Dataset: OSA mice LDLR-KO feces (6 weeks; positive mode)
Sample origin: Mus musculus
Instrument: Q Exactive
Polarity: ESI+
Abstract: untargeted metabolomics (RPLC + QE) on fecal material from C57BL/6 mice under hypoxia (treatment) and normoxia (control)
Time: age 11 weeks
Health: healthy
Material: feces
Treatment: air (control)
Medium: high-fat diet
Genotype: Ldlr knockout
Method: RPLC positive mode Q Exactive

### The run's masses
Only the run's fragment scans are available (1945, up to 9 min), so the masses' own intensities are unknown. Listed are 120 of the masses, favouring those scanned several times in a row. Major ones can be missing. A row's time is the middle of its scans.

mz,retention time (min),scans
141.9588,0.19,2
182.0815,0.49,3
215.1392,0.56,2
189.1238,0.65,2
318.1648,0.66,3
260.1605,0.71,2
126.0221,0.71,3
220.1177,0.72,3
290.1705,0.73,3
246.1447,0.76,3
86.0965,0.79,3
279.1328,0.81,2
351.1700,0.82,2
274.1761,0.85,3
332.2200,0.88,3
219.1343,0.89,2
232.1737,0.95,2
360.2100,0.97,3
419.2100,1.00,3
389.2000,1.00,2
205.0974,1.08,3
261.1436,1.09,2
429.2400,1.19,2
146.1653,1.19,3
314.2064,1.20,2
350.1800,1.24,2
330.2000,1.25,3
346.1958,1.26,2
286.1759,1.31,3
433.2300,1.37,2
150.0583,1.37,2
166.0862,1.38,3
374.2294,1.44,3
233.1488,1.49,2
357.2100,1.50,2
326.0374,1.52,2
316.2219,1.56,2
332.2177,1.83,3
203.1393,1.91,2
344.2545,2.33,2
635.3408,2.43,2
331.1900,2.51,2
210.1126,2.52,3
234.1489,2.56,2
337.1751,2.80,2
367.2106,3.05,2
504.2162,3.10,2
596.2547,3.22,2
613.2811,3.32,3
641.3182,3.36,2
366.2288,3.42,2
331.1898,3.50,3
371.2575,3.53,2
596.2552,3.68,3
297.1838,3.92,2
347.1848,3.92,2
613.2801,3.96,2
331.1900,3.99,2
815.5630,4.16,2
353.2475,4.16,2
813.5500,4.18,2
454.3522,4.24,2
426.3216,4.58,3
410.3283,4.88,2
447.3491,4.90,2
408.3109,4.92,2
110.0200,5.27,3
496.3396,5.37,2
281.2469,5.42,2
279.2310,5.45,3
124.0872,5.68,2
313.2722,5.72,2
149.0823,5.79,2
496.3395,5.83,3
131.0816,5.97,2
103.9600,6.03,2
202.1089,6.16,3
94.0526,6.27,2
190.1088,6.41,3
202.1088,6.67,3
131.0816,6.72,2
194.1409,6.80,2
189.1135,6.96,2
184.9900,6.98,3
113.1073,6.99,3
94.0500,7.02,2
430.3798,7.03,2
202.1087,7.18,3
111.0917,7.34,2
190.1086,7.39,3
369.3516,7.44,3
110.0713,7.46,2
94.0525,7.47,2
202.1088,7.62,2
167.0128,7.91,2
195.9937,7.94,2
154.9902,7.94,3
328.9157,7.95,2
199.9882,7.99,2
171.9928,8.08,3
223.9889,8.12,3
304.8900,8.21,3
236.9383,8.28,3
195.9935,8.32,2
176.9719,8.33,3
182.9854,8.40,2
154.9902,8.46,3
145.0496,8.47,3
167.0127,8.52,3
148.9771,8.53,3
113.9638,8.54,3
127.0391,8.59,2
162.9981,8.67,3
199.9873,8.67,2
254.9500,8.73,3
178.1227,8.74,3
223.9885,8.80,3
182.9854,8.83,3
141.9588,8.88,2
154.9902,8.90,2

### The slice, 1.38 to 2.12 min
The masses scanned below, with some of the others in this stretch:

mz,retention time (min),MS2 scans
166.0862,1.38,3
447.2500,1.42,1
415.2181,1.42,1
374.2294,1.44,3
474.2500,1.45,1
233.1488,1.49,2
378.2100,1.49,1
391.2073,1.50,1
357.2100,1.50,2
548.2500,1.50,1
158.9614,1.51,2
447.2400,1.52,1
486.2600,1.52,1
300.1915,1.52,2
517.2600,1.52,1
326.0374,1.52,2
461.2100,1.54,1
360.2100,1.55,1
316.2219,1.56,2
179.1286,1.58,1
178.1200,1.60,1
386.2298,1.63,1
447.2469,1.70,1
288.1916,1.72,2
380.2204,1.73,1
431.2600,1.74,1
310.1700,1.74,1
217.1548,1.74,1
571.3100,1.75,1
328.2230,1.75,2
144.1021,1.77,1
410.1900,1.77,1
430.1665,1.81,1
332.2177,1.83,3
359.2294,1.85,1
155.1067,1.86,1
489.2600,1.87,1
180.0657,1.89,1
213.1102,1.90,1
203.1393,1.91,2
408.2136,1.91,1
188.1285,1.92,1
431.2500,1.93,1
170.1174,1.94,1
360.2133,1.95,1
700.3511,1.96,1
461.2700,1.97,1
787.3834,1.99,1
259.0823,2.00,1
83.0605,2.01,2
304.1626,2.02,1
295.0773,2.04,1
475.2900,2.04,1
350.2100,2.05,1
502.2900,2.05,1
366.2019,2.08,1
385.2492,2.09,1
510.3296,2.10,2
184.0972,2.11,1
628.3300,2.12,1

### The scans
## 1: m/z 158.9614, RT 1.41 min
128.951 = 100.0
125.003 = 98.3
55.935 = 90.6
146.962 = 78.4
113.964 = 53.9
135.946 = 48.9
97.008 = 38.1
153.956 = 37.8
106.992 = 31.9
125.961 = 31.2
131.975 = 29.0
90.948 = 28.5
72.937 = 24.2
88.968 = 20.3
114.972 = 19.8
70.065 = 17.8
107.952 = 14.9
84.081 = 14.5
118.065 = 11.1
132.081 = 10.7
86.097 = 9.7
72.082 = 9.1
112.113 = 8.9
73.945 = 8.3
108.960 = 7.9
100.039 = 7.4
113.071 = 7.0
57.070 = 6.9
Reads as salt cluster ion. (p = 0.80)

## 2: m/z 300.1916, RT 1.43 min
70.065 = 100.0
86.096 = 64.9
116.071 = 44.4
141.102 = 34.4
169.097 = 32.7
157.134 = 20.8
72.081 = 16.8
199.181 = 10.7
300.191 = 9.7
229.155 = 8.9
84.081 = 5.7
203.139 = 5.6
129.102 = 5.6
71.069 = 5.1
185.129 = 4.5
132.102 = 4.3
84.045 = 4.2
Tentatively Ala-Pro-Ile, CCC(C)C(NC(=O)C1CCCN1C(=O)C(C)N)C(=O)O or a related isomer (C14H25N3O4, [M+H]+). (p = 0.51). Class: Carboxylic acids and derivatives.
Possible structures for C14H25N3O4 [M+H]+ (probability): 0.10 Ala-Pro-Ile, CCC(C)C(NC(=O)C1CCCN1C(=O)C(C)N)C(=O)O | 0.05 Ala-Pro-Leu, CC(C)CC(NC(=O)C1CCCN1C(=O)C(C)N)C(=O)O | 0.85 not listed
Assigned peaks: m/z 70.065 C4H8N+ | m/z 72.081 C4H10N+ | m/z 84.045 C4H6NO+ | m/z 84.081 C5H10N+ | m/z 86.096 C5H12N+ | m/z 116.071 C5H10NO2+ (C9H16N2O2 lost) | m/z 129.102 C6H13N2O+ (C8H13NO3 lost) | m/z 132.102 C6H14NO2+ (C8H12N2O2 lost) | m/z 141.102 C7H13N2O+ (C7H13NO3 lost) | m/z 157.134 C8H17N2O+ (C6H9NO3 lost) | m/z 169.097 C8H13N2O2+ (C6H13NO2 lost) | m/z 185.129 C9H17N2O2+ (C5H9NO2 lost) | m/z 199.181 C11H23N2O+ (C3H3NO3 lost) | m/z 203.139 C9H19N2O3+ (C5H7NO lost) | m/z 229.155 C11H21N2O3+ (C3H5NO lost) | m/z 300.191 C14H26N3O4+ precursor

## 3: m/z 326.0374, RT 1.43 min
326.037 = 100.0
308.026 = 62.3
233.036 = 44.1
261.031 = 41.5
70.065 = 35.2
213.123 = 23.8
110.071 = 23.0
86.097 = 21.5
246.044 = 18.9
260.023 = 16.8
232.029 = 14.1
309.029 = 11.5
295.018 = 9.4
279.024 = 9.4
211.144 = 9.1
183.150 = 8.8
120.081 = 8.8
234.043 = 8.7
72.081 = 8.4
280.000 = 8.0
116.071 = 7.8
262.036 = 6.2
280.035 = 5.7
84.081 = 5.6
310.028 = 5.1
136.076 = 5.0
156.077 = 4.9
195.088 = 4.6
[M+H]+ of C11H11N5O3S2, probably Urothion, CSc1c(C(O)CO)sc2nc3nc(N)[nH]c(=O)c3nc12. (p = 0.76). Class: Pteridines and derivatives.
Possible structures for C11H11N5O3S2 [M+H]+ (probability): 0.76 Urothion, CSc1c(C(O)CO)sc2nc3nc(N)[nH]c(=O)c3nc12 | 0.24 not listed
Assigned peaks: m/z 70.065 C4H8N+ | m/z 110.071 C5H8N3+ | m/z 120.081 C8H10N+ | m/z 136.076 C8H10NO+ (C3H2N4O2S2 lost) | m/z 195.088 C8H11N4O2+ (C3HNOS2 lost) | m/z 232.029 C9H6N5OS+ (C2H6O2S lost) | m/z 234.043 C9H8N5OS+ (C2H4O2S lost) | m/z 246.044 C10H8N5OS+ (CH4O2S lost) | m/z 260.023 C10H6N5O2S+ | m/z 261.031 C10H7N5O2S+• | m/z 279.024 C10H9N5OS2+• | m/z 295.018 C10H9N5O2S2+• | m/z 308.026 C11H10N5O2S2+ (H2O lost) | m/z 326.037 C11H12N5O3S2+ precursor

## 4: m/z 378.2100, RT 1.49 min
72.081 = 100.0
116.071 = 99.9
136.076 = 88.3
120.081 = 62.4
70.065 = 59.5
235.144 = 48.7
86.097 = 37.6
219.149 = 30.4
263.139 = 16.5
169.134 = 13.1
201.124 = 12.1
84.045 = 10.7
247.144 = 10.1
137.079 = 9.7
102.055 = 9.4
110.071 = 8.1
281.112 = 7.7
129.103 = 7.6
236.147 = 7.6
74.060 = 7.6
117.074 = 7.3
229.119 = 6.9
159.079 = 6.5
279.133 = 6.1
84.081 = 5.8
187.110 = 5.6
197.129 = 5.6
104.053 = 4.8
Low-mass fragments fit 120.081 C8H10N+, 116.071 C5H10NO2+, 102.055 C4H8NO2+, 86.097 C5H12N+, 84.081 C5H10N+, 84.045 C4H6NO+, 74.060 C3H8NO+, 72.081 C4H10N+, 70.065 C4H8N+. Possible markers: 120.081 (phenylalanine immonium), 86.097 (leucine or isoleucine immonium), 70.065 (proline immonium).

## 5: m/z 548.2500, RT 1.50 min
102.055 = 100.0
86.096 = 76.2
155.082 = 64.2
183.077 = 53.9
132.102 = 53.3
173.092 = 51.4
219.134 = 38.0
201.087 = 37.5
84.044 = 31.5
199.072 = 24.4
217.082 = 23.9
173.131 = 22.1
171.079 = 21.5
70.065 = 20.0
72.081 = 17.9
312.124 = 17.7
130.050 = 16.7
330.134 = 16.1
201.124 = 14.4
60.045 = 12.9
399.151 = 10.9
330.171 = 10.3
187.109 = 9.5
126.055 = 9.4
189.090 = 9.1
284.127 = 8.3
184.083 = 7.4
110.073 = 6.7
C22H38N5O11+; most likely C22H37N5O11 as [M+H]+. No structure assigned. (p = 0.90).
Assigned peaks: m/z 60.045 C2H6NO+ | m/z 70.065 C4H8N+ | m/z 72.081 C4H10N+ | m/z 84.044 C4H6NO+ | m/z 86.096 C5H12N+ | m/z 102.055 C4H8NO2+ | m/z 126.055 C6H8NO2+ | m/z 130.050 C5H8NO3+ | m/z 132.102 C6H14NO2+ | m/z 155.082 C7H11N2O2+ | m/z 171.079 C10H9N3+• | m/z 173.092 C7H13N2O3+ | m/z 183.077 C8H11N2O3+ | m/z 187.109 C8H15N2O3+ | m/z 199.072 C8H11N2O4+ | m/z 201.087 C8H13N2O4+ | m/z 201.124 C9H17N2O3+ | m/z 217.082 C8H13N2O5+ | m/z 219.134 C9H19N2O4+ | m/z 284.127 C17H18NO3+ | m/z 330.171 C19H24NO4+ | m/z 399.151 C16H23N4O8+ (C6H15NO3 lost)

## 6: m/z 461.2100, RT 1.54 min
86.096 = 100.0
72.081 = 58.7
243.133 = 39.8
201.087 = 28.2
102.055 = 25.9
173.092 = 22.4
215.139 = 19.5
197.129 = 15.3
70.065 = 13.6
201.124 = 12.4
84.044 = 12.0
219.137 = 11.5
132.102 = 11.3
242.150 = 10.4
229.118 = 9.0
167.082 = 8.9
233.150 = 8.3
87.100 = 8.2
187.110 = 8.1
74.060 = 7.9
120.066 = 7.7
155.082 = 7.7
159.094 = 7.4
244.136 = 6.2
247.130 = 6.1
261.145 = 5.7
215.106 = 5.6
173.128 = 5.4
Low-mass fragments fit 120.066 C4H10NO3+, 102.055 C4H8NO2+, 86.096 C5H12N+, 84.044 C4H6NO+, 74.060 C3H8NO+, 72.081 C4H10N+, 70.065 C4H8N+. Possible markers: 86.096 (leucine or isoleucine immonium). Ranked ion formulas (unconfirmed): C24H33N2O5S+ 0.10.

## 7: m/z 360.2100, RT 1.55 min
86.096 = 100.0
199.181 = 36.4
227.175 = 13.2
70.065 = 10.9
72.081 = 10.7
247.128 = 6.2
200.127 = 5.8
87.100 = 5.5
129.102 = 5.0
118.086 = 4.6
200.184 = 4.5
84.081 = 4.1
Tentatively Leu-Leu-Asp, CC(C)CC(N)C(=O)NC(CC(C)C)C(=O)NC(CC(=O)O)C(=O)O or a related isomer (C16H29N3O6, [M+H]+). (p = 0.51).
Possible structures for C16H29N3O6 [M+H]+ (probability): 0.30 Leu-Leu-Asp, CC(C)CC(N)C(=O)NC(CC(C)C)C(=O)NC(CC(=O)O)C(=O)O | 0.07 Leu-Ile-Asp, CCC(C)C(NC(=O)C(N)CC(C)C)C(=O)NC(CC(=O)O)C(=O)O | 0.05 Ile-Leu-Asp, CCC(C)C(N)C(=O)NC(CC(C)C)C(=O)NC(CC(=O)O)C(=O)O | 0.05 Ile-Ile-Asp, CCC(C)C(N)C(=O)NC(C(=O)NC(CC(=O)O)C(=O)O)C(C)CC | 0.53 not listed
Assigned peaks: m/z 70.065 C4H8N+ | m/z 72.081 C4H10N+ | m/z 84.081 C5H10N+ | m/z 86.096 C5H12N+ | m/z 118.086 C5H12NO2+ | m/z 129.102 C6H13N2O+ | m/z 199.181 C11H23N2O+ (C5H7NO5 lost) | m/z 200.127 C10H18NO3+ (C6H12N2O3 lost) | m/z 227.175 C12H23N2O2+ (C4H7NO4 lost) | m/z 247.128 C10H19N2O5+ (C6H11NO lost)

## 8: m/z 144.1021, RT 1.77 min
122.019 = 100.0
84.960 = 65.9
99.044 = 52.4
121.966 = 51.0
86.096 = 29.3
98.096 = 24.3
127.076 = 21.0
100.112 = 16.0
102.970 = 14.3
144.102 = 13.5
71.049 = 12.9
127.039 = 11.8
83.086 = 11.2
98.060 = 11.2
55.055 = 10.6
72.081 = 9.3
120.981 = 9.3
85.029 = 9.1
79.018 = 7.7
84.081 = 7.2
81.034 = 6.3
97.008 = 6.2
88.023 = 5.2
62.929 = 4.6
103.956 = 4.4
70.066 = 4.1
The ion is C7H14NO2+. Much of the strong signal is not assigned to this ion.

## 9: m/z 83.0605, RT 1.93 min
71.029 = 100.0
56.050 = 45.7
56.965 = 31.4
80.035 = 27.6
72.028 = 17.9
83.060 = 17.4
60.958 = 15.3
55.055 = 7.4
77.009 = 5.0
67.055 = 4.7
The ion is C4H7N2+. This scan alone may not settle the call. Much of the strong signal is not assigned to this ion.

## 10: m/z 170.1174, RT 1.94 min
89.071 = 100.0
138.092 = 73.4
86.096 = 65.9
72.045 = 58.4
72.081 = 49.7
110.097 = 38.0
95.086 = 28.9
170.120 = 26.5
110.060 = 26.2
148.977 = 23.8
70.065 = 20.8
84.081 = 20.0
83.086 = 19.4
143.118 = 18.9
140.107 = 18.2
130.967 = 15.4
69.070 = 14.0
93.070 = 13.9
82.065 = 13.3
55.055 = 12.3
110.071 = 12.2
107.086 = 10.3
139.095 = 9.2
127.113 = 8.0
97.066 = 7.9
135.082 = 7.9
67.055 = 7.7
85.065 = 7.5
Best ion formula, uncertain: C9H16NO2+. (p = 0.50).
Assigned peaks: m/z 55.055 C4H7+ (C5H9NO2 lost) | m/z 67.055 C5H7+ (C4H9NO2 lost) | m/z 69.070 C5H9+ (C4H7NO2 lost) | m/z 70.065 C4H8N+ (C5H8O2 lost) | m/z 72.045 C3H6NO+ (C6H10O lost) | m/z 72.081 C4H10N+ (C5H6O2 lost) | m/z 82.065 C5H8N+ (C4H8O2 lost) | m/z 83.086 C6H11+ (C3H5NO2 lost) | m/z 84.081 C5H10N+ (C4H6O2 lost) | m/z 85.065 C5H9O+ (C4H7NO lost) | m/z 86.096 C5H12N+ (C4H4O2 lost) | m/z 93.070 C7H9+ (C2H7NO2 lost) | m/z 95.086 C7H11+ (C2H5NO2 lost) | m/z 97.066 C6H9O+ (C3H7NO lost) | m/z 107.086 C8H11+ (CH5NO2 lost) | m/z 110.060 C6H8NO+ (C3H8O lost) | m/z 110.097 C7H12N+ (C2H4O2 lost) | m/z 138.092 C8H12NO+ (CH4O lost) | m/z 140.107 C8H14NO+ (CH2O lost)

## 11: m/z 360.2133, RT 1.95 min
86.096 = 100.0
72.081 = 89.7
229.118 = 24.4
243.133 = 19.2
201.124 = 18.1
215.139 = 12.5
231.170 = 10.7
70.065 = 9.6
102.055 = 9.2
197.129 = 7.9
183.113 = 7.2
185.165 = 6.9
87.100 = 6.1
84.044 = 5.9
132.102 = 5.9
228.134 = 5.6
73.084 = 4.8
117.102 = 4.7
C16H30N3O6+; most likely C16H29N3O6 as [M+H]+. No structure assigned. (p = 1.00).
Possible structures for C16H29N3O6 [M+H]+ (probability): 0.07 Val-Glu-Ile, CCC(C)C(NC(=O)C(CCC(=O)O)NC(=O)C(N)C(C)C)C(=O)O | 0.03 Glu-Val-Ile, CCC(C)C(NC(=O)C(NC(=O)C(N)CCC(=O)O)C(C)C)C(=O)O | 0.90 not listed
Assigned peaks: m/z 70.065 C4H8N+ | m/z 72.081 C4H10N+ | m/z 84.044 C4H6NO+ | m/z 86.096 C5H12N+ | m/z 102.055 C4H8NO2+ | m/z 117.102 C5H13N2O+ | m/z 132.102 C6H14NO2+ | m/z 183.113 C9H15N2O2+ (C7H15NO4 lost) | m/z 185.165 C10H21N2O+ (C6H9NO5 lost) | m/z 197.129 C10H17N2O2+ (C6H13NO4 lost) | m/z 201.124 C9H17N2O3+ (C7H13NO3 lost) | m/z 215.139 C10H19N2O3+ (C6H11NO3 lost) | m/z 228.134 C10H18N3O3+ (C6H12O3 lost) | m/z 229.118 C10H17N2O4+ (C6H13NO2 lost) | m/z 231.170 C11H23N2O3+ (C5H7NO3 lost) | m/z 243.133 C11H19N2O4+ (C5H11NO2 lost)

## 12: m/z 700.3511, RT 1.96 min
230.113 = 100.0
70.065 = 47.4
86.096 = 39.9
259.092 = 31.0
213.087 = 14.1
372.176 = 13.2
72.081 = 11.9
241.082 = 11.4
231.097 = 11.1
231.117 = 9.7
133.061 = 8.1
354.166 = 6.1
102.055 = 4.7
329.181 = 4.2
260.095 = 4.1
C30H50N7O12+; most likely C30H49N7O12 as [M+H]+. No structure assigned. (p = 0.88). Class: Carboxylic acids and derivatives. This scan alone may not settle the call.
Possible structures for C30H49N7O12 [M+H]+ (probability): 0.43 CCC(C)C(NC(=O)C(CCC(=O)O)NC(=O)C(N)CCC(=O)O)C(=O)NC(C(=O)N1CCCC1C(=O)NC(CC(N)=O)C(=O)O)C(C)C | 0.57 not listed
Assigned peaks: m/z 70.065 C4H8N+ | m/z 72.081 C4H10N+ | m/z 86.096 C5H12N+ | m/z 102.055 C4H8NO2+ | m/z 133.061 C4H9N2O3+

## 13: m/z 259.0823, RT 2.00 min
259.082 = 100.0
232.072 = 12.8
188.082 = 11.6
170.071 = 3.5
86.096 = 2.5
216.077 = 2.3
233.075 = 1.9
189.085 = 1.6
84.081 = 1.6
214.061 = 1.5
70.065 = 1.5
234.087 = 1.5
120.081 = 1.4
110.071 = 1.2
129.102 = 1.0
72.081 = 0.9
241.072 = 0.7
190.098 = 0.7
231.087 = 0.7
C12H11N4O3+; most likely C12H10N4O3 as [M+H]+. No structure assigned. (p = 0.85). Class: Pteridines and derivatives.
Possible structures for C12H10N4O3 [M+H]+ (probability): 0.17 11-hydroxylumichrome, Cc1cc2nc3[nH]c(=O)[nH]c(=O)c3nc2cc1CO | 0.04 8-methoxy-7-methyl-1H-benzo[g]pteridine-2,4-dione, COc1cc2nc3[nH]c(=O)[nH]c(=O)c3nc2cc1C | 0.03 8-(hydroxymethyl)-7-methyl-1H-benzo[g]pteridine-2,4-dione, Cc1cc2nc3c(=O)[nH]c(=O)nc-3[nH]c2cc1CO (in silico) | 0.76 not listed
Assigned peaks: m/z 170.071 C10H8N3+ (C2H3NO3 lost) | m/z 188.082 C10H10N3O+ (C2HNO2 lost) | m/z 214.061 C11H8N3O2+ (CH3NO lost) | m/z 216.077 C11H10N3O2+ (HNCO lost) | m/z 231.087 C11H11N4O2+ (CO lost) | m/z 232.072 C11H10N3O3+ (HCN lost) | m/z 241.072 C12H9N4O2+ (H2O lost) | m/z 259.082 C12H11N4O3+ precursor

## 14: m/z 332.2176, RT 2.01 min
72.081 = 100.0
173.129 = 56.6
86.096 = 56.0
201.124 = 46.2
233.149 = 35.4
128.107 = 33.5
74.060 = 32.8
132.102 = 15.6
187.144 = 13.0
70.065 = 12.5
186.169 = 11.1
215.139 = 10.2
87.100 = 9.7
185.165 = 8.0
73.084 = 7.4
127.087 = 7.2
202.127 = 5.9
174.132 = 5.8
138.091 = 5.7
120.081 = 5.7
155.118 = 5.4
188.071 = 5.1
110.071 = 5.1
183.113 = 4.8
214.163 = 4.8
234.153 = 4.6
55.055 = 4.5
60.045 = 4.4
C15H30N3O5+; most likely C15H29N3O5 as [M+H]+. No structure assigned. (p = 0.97). Class: Polypeptides.
Possible structures for C15H29N3O5 [M+H]+ (probability): 0.07 Leu-Thr-Val, CC(C)CC(N)C(=O)NC(C(=O)NC(C(=O)O)C(C)C)C(C)O | 0.07 Val-Thr-Leu, CC(C)CC(NC(=O)C(NC(=O)C(N)C(C)C)C(C)O)C(=O)O | 0.86 not listed
Assigned peaks: m/z 55.055 C4H7+ | m/z 60.045 C2H6NO+ | m/z 70.065 C4H8N+ | m/z 72.081 C4H10N+ | m/z 74.060 C3H8NO+ | m/z 86.096 C5H12N+ | m/z 110.071 C5H8N3+ | m/z 120.081 C8H10N+ | m/z 127.087 C6H11N2O+ | m/z 128.107 C7H14NO+ | m/z 132.102 C6H14NO2+ | m/z 138.091 C8H12NO+ (C7H18N2O4 lost) | m/z 155.118 C8H15N2O+ (C7H15NO4 lost) | m/z 173.129 C8H17N2O2+ (C7H13NO3 lost) | m/z 183.113 C9H15N2O2+ (C6H15NO3 lost) | m/z 185.165 C10H21N2O+ (C5H9NO4 lost) | m/z 187.144 C9H19N2O2+ (C6H11NO3 lost) | m/z 201.124 C9H17N2O3+ (C6H13NO2 lost) | m/z 215.139 C10H19N2O3+ (C5H11NO2 lost) | m/z 233.149 C10H21N2O4+ (C5H9NO lost)

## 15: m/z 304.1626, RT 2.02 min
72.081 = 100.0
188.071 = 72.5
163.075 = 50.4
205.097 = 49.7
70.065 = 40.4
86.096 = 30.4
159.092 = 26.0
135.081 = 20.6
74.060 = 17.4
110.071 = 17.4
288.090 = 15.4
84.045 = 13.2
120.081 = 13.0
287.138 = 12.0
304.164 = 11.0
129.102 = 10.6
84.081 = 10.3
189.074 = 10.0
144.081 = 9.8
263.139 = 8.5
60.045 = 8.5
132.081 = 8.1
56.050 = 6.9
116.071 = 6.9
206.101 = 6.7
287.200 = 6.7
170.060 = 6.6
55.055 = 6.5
Tentatively Val-trp, CC(C)C(N)C(=O)NC(Cc1c[nH]c2ccccc12)C(=O)O or a related isomer (C16H21N3O3, [M+H]+). (p = 0.69).
Assigned peaks: m/z 55.055 C4H7+ | m/z 56.050 C3H6N+ | m/z 60.045 C2H6NO+ | m/z 70.065 C4H8N+ | m/z 72.081 C4H10N+ | m/z 74.060 C3H8NO+ | m/z 84.045 C4H6NO+ | m/z 84.081 C5H10N+ | m/z 86.096 C5H12N+ | m/z 110.071 C5H8N3+ (C11H14O3 lost) | m/z 116.071 C5H10NO2+ (C11H12N2O lost) | m/z 120.081 C8H10N+ (C8H12N2O3 lost) | m/z 129.102 C6H13N2O+ (C10H9NO2 lost) | m/z 132.081 C9H10N+ (C7H12N2O3 lost) | m/z 135.081 C9H11O+ (C7H11N3O2 lost) | m/z 144.081 C10H10N+ (C6H12N2O3 lost) | m/z 159.092 C10H11N2+ (C6H11NO3 lost) | m/z 163.075 C10H11O2+ (C6H11N3O lost) | m/z 170.060 C11H8NO+ (C5H14N2O2 lost) | m/z 188.071 C11H10NO2+ (C5H12N2O lost) | m/z 205.097 C11H13N2O2+ (C5H9NO lost) | m/z 263.139 C14H19N2O3+ (C2H3N lost) | m/z 287.138 C16H19N2O3+ (NH3 lost) | m/z 304.164 C16H22N3O3+ precursor

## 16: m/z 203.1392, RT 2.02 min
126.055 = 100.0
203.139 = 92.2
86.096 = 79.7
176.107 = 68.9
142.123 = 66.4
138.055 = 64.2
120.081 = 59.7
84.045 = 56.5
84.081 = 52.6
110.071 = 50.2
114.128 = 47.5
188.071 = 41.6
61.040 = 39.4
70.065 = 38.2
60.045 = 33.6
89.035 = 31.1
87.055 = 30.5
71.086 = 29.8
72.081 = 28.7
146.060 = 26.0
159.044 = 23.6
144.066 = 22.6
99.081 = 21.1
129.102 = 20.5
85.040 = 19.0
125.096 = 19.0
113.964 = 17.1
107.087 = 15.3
Best ion formula, uncertain: C9H19N2O3+. (p = 0.50).
Assigned peaks: m/z 60.045 C2H6NO+ (C7H13NO2 lost) | m/z 70.065 C4H8N+ (C5H11NO3 lost) | m/z 71.086 C5H11+ (C4H8N2O3 lost) | m/z 72.081 C4H10N+ (C5H9NO3 lost) | m/z 84.045 C4H6NO+ (C5H13NO2 lost) | m/z 84.081 C5H10N+ (C4H9NO3 lost) | m/z 85.040 C3H5N2O+ (C6H14O2 lost) | m/z 86.096 C5H12N+ (C4H7NO3 lost) | m/z 87.055 C3H7N2O+ (C6H12O2 lost) | m/z 89.035 C2H5N2O2+ (C7H14O lost) | m/z 99.081 C6H11O+ (C3H8N2O2 lost) | m/z 107.087 C8H11+ | m/z 114.128 C7H16N+ (C2H3NO3 lost) | m/z 120.081 C8H10N+ | m/z 125.096 C8H13O+ (CH6N2O2 lost) | m/z 126.055 C6H8NO2+ | m/z 129.102 C6H13N2O+ (C3H6O2 lost) | m/z 142.123 C8H16NO+ (CH3NO2 lost) | m/z 144.066 C6H10NO3+ (C3H9N lost) | m/z 203.139 C9H19N2O3+ precursor

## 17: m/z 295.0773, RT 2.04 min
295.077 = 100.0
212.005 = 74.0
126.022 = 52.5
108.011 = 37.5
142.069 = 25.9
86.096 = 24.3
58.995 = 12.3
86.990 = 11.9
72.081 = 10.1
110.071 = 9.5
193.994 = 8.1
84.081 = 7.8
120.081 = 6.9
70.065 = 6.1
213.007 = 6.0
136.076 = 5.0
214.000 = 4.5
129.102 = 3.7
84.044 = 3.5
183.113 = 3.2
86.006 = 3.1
C10H19N2O4S2+; most likely C10H18N2O4S2 as [M+H]+. No structure assigned. (p = 0.81). Class: Carboxylic acids and derivatives.
Possible structures for C10H18N2O4S2 [M+H]+ (probability): 0.48 CCC(C)C1=NC(C(=O)NCCS(=O)(=O)O)CS1 | 0.52 not listed
Assigned peaks: m/z 58.995 C2H3S+ | m/z 70.065 C4H8N+ | m/z 72.081 C4H10N+ | m/z 84.044 C4H6NO+ | m/z 84.081 C5H10N+ | m/z 86.006 C3H4NS+ | m/z 86.096 C5H12N+ | m/z 86.990 C3H3OS+ | m/z 108.011 C2H6NO2S+ (C8H13NO2S lost) | m/z 120.081 C8H10N+ | m/z 126.022 C2H8NO3S+ (C8H11NOS lost) | m/z 129.102 C6H13N2O+ (C4H6O3S2 lost) | m/z 136.076 C8H10NO+ | m/z 142.069 C7H12NS+ (C3H7NO4S lost) | m/z 183.113 C9H15N2O2+ (CH4O2S2 lost) | m/z 193.994 C5H8NO3S2+ (C5H11NO lost) | m/z 212.005 C5H10NO4S2+ (C5H9N lost) | m/z 214.000 C8H8NO2S2+ | m/z 295.077 C10H19N2O4S2+ precursor

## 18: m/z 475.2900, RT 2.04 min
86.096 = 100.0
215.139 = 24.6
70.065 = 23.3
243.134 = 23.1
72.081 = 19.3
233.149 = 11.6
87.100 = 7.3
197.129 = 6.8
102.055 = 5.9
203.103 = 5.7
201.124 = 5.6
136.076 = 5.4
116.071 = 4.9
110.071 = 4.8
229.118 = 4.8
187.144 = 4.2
Best ion formula, uncertain: C25H39N4O5+. This spectrum alone may not be enough to confirm it. (p = 0.52).
Assigned peaks: m/z 70.065 C4H8N+ | m/z 72.081 C4H10N+ | m/z 86.096 C5H12N+ | m/z 102.055 C4H8NO2+ | m/z 110.071 C5H8N3+ | m/z 116.071 C5H10NO2+ | m/z 136.076 C8H10NO+ | m/z 187.144 C9H19N2O2+ | m/z 197.129 C10H17N2O2+ | m/z 201.124 C9H17N2O3+ | m/z 203.103 C8H15N2O4+ | m/z 215.139 C10H19N2O3+ | m/z 229.118 C10H17N2O4+ | m/z 233.149 C10H21N2O4+ | m/z 243.134 C11H19N2O4+

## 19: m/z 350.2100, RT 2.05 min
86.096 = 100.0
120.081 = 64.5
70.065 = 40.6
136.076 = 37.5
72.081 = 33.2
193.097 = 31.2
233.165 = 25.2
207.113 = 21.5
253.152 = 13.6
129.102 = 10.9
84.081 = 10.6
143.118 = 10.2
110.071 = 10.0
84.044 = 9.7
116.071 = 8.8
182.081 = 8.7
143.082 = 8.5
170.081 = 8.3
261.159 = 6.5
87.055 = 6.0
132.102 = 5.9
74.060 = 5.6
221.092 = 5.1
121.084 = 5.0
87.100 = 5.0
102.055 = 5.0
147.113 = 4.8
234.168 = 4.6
C18H28N3O4+; most likely C18H27N3O4 as [M+H]+. No structure assigned. (p = 0.99). Class: Polypeptides.
Possible structures for C18H27N3O4 [M+H]+ (probability): 0.10 Leu-Ala-Phe, CC(C)CC(N)C(=O)NC(C)C(=O)NC(Cc1ccccc1)C(=O)O | 0.03 Ile-Ala-Phe, CCC(C)C(N)C(=O)NC(C)C(=O)NC(Cc1ccccc1)C(=O)O | 0.87 not listed
Assigned peaks: m/z 70.065 C4H8N+ | m/z 72.081 C4H10N+ | m/z 74.060 C3H8NO+ | m/z 84.044 C4H6NO+ | m/z 84.081 C5H10N+ | m/z 86.096 C5H12N+ | m/z 87.055 C3H7N2O+ | m/z 102.055 C4H8NO2+ | m/z 110.071 C5H8N3+ | m/z 116.071 C5H10NO2+ | m/z 120.081 C8H10N+ | m/z 129.102 C6H13N2O+ | m/z 132.102 C6H14NO2+ | m/z 136.076 C8H10NO+ | m/z 143.082 C6H11N2O2+ | m/z 143.118 C7H15N2O+ | m/z 147.113 C6H15N2O2+ | m/z 170.081 C8H12NO3+ (C10H16N2O lost) | m/z 182.081 C9H12NO3+ (C9H16N2O lost) | m/z 193.097 C10H13N2O2+ (C8H15NO2 lost) | m/z 207.113 C11H15N2O2+ (C7H13NO2 lost) | m/z 221.092 C11H13N2O3+ (C7H15NO lost) | m/z 233.165 C14H21N2O+ (C4H7NO3 lost) | m/z 261.159 C15H21N2O2+ (C3H7NO2 lost)

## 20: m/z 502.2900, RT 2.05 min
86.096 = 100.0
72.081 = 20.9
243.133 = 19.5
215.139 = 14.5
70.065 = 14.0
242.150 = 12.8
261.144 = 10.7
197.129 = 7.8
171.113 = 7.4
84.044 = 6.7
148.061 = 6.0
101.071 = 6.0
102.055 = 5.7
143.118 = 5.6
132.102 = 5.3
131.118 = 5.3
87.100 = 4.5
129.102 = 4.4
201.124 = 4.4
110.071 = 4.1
Best ion formula, uncertain: C22H40N5O8+. (p = 0.68).
Assigned peaks: m/z 70.065 C4H8N+ | m/z 72.081 C4H10N+ | m/z 84.044 C4H6NO+ | m/z 86.096 C5H12N+ | m/z 101.071 C4H9N2O+ | m/z 102.055 C4H8NO2+ | m/z 110.071 C5H8N3+ | m/z 129.102 C6H13N2O+ | m/z 131.118 C6H15N2O+ | m/z 132.102 C6H14NO2+ | m/z 143.118 C7H15N2O+ | m/z 171.113 C8H15N2O2+ | m/z 197.129 C10H17N2O2+ | m/z 201.124 C9H17N2O3+ | m/z 215.139 C10H19N2O3+ | m/z 242.150 C11H20N3O3+ | m/z 243.133 C11H19N2O4+ | m/z 261.144 C11H21N2O5+

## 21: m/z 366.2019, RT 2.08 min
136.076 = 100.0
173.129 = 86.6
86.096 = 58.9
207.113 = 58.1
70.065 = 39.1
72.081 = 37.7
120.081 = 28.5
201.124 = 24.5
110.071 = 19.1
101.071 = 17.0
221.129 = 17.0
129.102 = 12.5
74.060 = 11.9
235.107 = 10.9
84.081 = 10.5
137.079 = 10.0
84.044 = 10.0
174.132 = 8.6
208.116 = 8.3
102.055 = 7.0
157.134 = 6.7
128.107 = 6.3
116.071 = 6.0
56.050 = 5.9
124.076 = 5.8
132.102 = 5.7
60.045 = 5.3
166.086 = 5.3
Tentatively Ala-Tyr-Ile, CCC(C)C(NC(=O)C(Cc1ccc(O)cc1)NC(=O)C(C)N)C(=O)O or a related isomer (C18H27N3O5, [M+H]+). (p = 0.52).
Assigned peaks: m/z 56.050 C3H6N+ | m/z 60.045 C2H6NO+ | m/z 70.065 C4H8N+ | m/z 72.081 C4H10N+ | m/z 74.060 C3H8NO+ | m/z 84.044 C4H6NO+ | m/z 84.081 C5H10N+ | m/z 86.096 C5H12N+ | m/z 101.071 C4H9N2O+ | m/z 102.055 C4H8NO2+ | m/z 110.071 C5H8N3+ | m/z 116.071 C5H10NO2+ | m/z 120.081 C8H10N+ | m/z 124.076 C7H10NO+ | m/z 128.107 C7H14NO+ | m/z 129.102 C6H13N2O+ | m/z 132.102 C6H14NO2+ | m/z 136.076 C8H10NO+ | m/z 157.134 C8H17N2O+ | m/z 166.086 C9H12NO2+ | m/z 173.129 C8H17N2O2+ (C10H11NO3 lost) | m/z 201.124 C9H17N2O3+ (C9H11NO2 lost) | m/z 207.113 C11H15N2O2+ (C7H13NO3 lost) | m/z 221.129 C12H17N2O2+ (C6H11NO3 lost) | m/z 235.107 C12H15N2O3+ (C6H13NO2 lost)

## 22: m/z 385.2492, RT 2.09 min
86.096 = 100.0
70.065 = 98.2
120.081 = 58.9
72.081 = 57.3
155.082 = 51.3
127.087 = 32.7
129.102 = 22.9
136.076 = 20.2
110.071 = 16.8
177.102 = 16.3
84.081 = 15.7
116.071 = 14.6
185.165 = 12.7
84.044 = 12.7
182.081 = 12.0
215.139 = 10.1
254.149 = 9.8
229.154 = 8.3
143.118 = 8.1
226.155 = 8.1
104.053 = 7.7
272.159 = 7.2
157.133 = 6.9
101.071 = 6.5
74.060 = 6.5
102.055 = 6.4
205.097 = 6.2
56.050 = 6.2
Low-mass fragments fit 120.081 C8H10N+, 116.071 C5H10NO2+, 102.055 C4H8NO2+, 101.071 C4H9N2O+, 86.096 C5H12N+, 84.081 C5H10N+, 84.044 C4H6NO+, 74.060 C3H8NO+, 72.081 C4H10N+, 70.065 C4H8N+, 56.050 C3H6N+. Possible markers: 120.081 (phenylalanine immonium), 86.096 (leucine or isoleucine immonium), 84.081 (lysine or pipecolate immonium). Ranked ion formulas (unconfirmed): C23H33N2O3+ 0.40.

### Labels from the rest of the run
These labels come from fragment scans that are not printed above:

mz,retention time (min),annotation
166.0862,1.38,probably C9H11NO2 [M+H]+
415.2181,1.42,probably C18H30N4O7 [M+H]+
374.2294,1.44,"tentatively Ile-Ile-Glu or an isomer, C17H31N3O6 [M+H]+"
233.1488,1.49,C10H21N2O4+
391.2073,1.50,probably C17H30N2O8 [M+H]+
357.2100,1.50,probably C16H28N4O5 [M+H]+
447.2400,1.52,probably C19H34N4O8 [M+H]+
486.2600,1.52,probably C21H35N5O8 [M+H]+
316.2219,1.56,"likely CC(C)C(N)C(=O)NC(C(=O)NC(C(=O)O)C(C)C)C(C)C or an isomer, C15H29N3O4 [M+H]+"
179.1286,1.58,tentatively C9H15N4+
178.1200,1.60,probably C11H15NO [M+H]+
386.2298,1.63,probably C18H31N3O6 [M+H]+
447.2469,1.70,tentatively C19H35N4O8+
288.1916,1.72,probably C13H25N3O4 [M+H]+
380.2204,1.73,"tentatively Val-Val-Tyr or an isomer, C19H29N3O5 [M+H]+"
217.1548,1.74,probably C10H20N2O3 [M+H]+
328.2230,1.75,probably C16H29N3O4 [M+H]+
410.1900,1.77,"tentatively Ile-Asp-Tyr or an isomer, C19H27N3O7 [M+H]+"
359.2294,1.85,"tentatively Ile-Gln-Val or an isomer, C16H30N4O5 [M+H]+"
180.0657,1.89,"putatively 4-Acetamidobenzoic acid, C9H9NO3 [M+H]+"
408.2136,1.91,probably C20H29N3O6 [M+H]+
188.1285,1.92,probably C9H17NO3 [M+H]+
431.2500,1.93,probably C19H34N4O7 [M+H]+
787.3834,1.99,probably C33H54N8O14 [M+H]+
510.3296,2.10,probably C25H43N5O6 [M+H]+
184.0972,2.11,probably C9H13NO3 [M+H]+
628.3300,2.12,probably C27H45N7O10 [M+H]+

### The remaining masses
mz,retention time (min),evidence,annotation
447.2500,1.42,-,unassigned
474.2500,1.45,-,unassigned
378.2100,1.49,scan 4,unassigned
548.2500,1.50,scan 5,probably C22H37N5O11 [M+H]+
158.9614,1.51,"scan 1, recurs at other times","probably a salt cluster ion (perhaps background, or a peak's tail)"
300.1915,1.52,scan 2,"tentatively Ala-Pro-Ile or an isomer, C14H25N3O4 [M+H]+"
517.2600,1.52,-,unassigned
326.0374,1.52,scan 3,"likely Urothion, C11H11N5O3S2 [M+H]+"
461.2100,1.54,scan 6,unassigned
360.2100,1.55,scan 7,"tentatively Leu-Leu-Asp or an isomer, C16H29N3O6 [M+H]+"
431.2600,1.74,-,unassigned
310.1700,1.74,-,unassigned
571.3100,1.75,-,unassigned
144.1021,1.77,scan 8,probably C7H14NO2+ (the spectrum may be mixed)
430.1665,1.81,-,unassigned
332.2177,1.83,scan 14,probably C15H29N3O5 [M+H]+
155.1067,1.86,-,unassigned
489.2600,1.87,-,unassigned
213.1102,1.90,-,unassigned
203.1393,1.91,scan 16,tentatively C9H19N2O3+
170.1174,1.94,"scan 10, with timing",probably [M+H-H2O]+ of the molecule that gives 188.1285 (C9H17NO3)
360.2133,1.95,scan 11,probably C16H29N3O6 [M+H]+
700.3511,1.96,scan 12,probably C30H49N7O12 [M+H]+
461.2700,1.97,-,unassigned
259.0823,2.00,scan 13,probably C12H10N4O3 [M+H]+
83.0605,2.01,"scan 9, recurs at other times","probably C4H7N2+ (the spectrum may be mixed) (perhaps background, or a peak's tail)"
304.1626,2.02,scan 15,"tentatively Val-trp or an isomer, C16H21N3O3 [M+H]+"
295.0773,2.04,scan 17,probably C10H18N2O4S2 [M+H]+
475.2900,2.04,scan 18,tentatively C25H39N4O5+
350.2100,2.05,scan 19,probably C18H27N3O4 [M+H]+
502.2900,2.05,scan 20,tentatively C22H40N5O8+
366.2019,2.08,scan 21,"tentatively Ala-Tyr-Ile or an isomer, C18H27N3O5 [M+H]+"
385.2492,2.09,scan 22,unassigned

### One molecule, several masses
- At 1.92 min, 2 masses probably come from one molecule, C9H17NO3: 188.1285 [M+H]+ and 170.1174 [M+H-H2O]+.